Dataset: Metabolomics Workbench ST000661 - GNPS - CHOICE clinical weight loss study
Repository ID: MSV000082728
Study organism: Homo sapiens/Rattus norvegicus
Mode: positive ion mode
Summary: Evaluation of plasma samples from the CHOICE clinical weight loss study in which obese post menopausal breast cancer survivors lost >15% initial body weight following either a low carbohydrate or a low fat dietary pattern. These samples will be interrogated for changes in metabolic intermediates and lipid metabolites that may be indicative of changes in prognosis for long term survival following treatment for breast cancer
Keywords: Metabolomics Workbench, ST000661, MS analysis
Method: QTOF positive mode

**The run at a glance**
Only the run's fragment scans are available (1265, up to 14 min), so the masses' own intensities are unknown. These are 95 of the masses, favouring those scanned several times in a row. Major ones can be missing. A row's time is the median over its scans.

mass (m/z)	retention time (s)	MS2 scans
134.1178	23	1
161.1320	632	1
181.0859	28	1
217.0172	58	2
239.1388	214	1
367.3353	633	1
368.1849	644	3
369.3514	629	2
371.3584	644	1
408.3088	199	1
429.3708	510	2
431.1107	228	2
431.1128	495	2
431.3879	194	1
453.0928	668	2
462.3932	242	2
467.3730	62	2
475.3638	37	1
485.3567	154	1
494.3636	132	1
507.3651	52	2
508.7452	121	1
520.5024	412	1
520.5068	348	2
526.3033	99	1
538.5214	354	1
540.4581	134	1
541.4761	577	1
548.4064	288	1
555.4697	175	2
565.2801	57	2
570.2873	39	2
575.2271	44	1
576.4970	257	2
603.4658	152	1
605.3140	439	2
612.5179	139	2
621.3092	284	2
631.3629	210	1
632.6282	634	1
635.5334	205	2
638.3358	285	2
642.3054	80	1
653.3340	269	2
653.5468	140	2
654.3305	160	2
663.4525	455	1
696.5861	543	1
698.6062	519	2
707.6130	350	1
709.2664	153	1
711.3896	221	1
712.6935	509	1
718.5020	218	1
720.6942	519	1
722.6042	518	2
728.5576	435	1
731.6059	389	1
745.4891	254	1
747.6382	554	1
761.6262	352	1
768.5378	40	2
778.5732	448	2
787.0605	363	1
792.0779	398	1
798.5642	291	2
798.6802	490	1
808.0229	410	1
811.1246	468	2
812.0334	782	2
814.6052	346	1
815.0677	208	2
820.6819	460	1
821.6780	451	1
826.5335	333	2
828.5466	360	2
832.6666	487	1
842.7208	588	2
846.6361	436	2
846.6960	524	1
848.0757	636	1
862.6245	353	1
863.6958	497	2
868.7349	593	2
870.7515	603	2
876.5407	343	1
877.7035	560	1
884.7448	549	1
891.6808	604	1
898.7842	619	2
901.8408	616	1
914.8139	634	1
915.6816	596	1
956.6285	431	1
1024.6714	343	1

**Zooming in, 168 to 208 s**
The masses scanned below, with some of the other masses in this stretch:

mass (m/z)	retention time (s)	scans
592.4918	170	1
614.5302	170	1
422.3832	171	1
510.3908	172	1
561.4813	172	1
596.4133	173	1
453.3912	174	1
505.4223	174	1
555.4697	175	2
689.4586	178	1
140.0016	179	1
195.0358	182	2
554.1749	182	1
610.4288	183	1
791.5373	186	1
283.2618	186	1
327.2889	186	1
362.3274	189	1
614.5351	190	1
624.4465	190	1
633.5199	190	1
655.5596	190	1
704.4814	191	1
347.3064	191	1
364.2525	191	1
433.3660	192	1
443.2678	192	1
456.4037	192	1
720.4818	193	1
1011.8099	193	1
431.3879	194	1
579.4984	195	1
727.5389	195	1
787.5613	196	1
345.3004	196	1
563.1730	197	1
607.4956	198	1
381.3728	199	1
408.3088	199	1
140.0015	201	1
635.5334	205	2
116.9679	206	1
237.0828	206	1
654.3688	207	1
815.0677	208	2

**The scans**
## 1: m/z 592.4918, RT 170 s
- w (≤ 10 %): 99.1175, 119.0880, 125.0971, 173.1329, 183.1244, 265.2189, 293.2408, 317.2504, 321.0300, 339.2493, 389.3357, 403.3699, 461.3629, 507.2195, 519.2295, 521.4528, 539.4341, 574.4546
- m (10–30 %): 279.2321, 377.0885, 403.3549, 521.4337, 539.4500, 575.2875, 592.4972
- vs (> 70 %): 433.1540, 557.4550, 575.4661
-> Ion C36H66NO5+, likely [M+NH4]+ of C36H62O5; structure open. Estimated probability 0.83.
Peaks:
- 99.1175 C7H15+
- 125.0971 C8H13O+
- 173.1329 C13H17+
- 279.2321 C18H31O2+
- 403.3549 C27H47O2+
- 461.3629 C29H49O4+
- 521.4337 C36H57O2+
- 539.4500 C36H59O3+ (loss of 2 H2O + NH3)
- 557.4550 C36H61O4+ (loss of H2O + NH3)
- 575.4661 C36H63O5+ (loss of NH3)
- 592.4972 C36H66NO5+ (precursor)

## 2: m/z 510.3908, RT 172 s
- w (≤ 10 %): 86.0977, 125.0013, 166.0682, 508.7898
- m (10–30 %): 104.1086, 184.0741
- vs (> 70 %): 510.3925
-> Best ion formula, uncertain: C26H57NO6P+. This ion alone may not settle the call.

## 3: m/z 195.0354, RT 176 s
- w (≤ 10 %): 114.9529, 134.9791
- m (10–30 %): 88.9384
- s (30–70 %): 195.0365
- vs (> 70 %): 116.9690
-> Reads as inorganic or metal-containing ion. Estimated probability 0.80.

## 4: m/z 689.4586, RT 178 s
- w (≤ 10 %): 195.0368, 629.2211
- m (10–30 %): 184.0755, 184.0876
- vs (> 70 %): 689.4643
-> Best ion formula, uncertain: C36H67NO9P+. What was isolated is the M+1 isotope of that ion. Estimated probability 0.58.

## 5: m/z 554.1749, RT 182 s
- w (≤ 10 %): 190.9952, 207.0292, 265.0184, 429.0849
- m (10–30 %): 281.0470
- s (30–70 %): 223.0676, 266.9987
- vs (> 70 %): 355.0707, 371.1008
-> Reads as siloxane background ion. Estimated probability 0.95.

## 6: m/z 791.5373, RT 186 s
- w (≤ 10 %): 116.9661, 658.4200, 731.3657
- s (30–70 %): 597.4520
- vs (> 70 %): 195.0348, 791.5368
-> Best ion formula, uncertain: C45H77NO8P+.

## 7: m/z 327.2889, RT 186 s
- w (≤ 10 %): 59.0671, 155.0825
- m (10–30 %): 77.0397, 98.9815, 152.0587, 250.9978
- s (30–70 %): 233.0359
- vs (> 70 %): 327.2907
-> Best ion formula, uncertain: C20H39O3+. This scan alone may not settle the call.

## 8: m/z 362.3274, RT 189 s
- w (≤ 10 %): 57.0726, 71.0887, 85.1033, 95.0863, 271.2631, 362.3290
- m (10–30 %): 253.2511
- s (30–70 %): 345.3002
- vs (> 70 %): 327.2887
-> Likely the lipid MG 17:0 (C20H40O4, [M+NH4]+). Estimated probability 0.83.
Peaks:
- 95.0863 C7H11+
- 253.2511 C17H33O+
- 271.2631 C17H35O2+ (loss of C3H9NO2)
- 327.2887 C20H39O3+ (loss of H2O + NH3)
- 345.3002 C20H41O4+ (loss of NH3)
- 362.3290 C20H44NO4+ (precursor)

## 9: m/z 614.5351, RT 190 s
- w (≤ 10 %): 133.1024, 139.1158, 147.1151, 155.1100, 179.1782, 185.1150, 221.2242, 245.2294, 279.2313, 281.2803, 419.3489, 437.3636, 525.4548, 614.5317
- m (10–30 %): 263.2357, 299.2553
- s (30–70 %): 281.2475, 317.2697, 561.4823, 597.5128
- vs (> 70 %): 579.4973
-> Ion C36H72NO6+, likely [M+NH4]+ of C36H68O6; structure open. Estimated probability 0.88.
Peaks:
- 263.2357 C18H31O+
- 281.2475 C18H33O2+
- 317.2697 C18H37O4+
- 579.4973 C36H67O5+ (loss of H2O + NH3)
- 597.5128 C36H69O6+ (loss of NH3)
- 614.5317 C36H72NO6+ (precursor)

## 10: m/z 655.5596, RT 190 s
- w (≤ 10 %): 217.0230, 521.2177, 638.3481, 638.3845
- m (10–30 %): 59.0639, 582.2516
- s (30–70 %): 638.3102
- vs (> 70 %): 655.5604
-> Ion formula C38H75N2O6+; adduct and structure open. This ion alone may not settle the call.

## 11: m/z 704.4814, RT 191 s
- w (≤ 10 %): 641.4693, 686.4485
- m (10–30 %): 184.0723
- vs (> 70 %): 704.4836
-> Tentatively the lipid PS O-31:2 (C37H70NO9P, [M+H]+). This scan alone may not settle the call. Estimated probability 0.66.
Peaks:
- 184.0723 C5H15NO4P+
- 686.4485 C37H67O9P+•
- 704.4836 C37H71NO9P+ (precursor)

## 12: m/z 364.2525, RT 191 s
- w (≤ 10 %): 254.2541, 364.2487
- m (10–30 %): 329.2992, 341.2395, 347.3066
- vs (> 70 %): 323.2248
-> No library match. Ranked ion formulas (unconfirmed): C18H38NO4S+ 0.14.

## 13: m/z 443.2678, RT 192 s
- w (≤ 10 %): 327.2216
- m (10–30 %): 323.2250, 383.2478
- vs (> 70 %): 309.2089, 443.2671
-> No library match. Ranked ion formulas (unconfirmed): C29H35N2O2+ 0.17. Losses from the precursor: C2H4O2 to 383.2478.

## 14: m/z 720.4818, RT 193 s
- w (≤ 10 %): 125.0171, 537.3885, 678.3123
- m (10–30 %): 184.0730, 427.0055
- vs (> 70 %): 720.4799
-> Ion C37H71NO10P+, likely [M+H]+ of C37H70NO10P; structure open.

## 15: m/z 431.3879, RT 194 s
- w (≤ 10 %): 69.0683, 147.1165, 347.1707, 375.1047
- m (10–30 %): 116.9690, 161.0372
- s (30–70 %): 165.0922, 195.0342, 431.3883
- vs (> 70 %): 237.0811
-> Best ion formula, uncertain: C29H51O2+.

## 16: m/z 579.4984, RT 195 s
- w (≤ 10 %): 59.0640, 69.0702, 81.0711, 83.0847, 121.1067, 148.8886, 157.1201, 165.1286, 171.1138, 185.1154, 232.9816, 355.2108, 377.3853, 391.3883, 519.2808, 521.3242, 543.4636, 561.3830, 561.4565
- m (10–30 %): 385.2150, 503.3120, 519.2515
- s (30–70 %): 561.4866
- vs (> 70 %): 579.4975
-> Best ion formula, uncertain: C36H67O5+.

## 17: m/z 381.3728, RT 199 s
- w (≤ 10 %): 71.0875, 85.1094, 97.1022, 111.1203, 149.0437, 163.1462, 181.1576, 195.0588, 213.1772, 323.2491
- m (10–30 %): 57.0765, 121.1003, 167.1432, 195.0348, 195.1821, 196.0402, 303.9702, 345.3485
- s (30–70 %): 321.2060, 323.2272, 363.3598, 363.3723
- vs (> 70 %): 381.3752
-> Best ion formula, uncertain: C25H49O2+. This scan alone may not settle the call.

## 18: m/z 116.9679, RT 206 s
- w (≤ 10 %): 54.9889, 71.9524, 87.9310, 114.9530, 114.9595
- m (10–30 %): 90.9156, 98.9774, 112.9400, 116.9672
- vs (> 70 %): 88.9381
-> Reads as inorganic or metal-containing ion. Estimated probability 0.80.

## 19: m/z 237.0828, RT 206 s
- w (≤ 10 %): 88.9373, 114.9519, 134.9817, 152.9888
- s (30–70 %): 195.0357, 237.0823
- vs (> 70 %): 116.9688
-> Reads as inorganic or metal-containing ion. Estimated probability 0.93.

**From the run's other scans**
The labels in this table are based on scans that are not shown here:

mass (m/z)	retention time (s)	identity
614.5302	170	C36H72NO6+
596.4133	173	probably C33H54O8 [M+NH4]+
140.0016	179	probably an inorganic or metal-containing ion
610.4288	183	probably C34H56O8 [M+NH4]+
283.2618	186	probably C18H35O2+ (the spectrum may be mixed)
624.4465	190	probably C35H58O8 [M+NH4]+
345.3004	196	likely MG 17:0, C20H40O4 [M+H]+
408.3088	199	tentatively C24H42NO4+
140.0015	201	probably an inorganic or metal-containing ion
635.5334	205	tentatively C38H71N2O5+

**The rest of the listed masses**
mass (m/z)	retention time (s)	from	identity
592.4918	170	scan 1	probably C36H62O5 [M+NH4]+
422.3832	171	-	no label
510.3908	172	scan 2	tentatively C26H57NO6P+
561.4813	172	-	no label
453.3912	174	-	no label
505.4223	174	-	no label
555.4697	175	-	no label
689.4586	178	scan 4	perhaps an isotope peak of C36H67NO9P+
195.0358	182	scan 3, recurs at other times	probably an inorganic or metal-containing ion (perhaps background, or a peak's tail)
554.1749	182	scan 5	probably a siloxane background ion
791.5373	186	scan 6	perhaps an isotope peak of C45H77NO8P+
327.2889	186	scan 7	tentatively C20H39O3+
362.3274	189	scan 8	likely MG 17:0, C20H40O4 [M+NH4]+
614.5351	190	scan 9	probably C36H68O6 [M+NH4]+
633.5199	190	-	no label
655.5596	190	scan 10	probably C38H75N2O6+
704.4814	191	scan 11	tentatively PS O-31:2, C37H70NO9P [M+H]+
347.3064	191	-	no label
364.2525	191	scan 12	no label
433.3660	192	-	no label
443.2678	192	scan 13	no label
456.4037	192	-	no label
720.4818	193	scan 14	probably C37H70NO10P [M+H]+
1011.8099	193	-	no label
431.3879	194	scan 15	tentatively C29H51O2+
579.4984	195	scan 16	tentatively C36H67O5+
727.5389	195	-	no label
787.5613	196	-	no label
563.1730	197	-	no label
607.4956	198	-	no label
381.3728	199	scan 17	tentatively C25H49O2+
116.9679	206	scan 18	probably an inorganic or metal-containing ion
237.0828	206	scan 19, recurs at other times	probably an inorganic or metal-containing ion (perhaps background, or a peak's tail)
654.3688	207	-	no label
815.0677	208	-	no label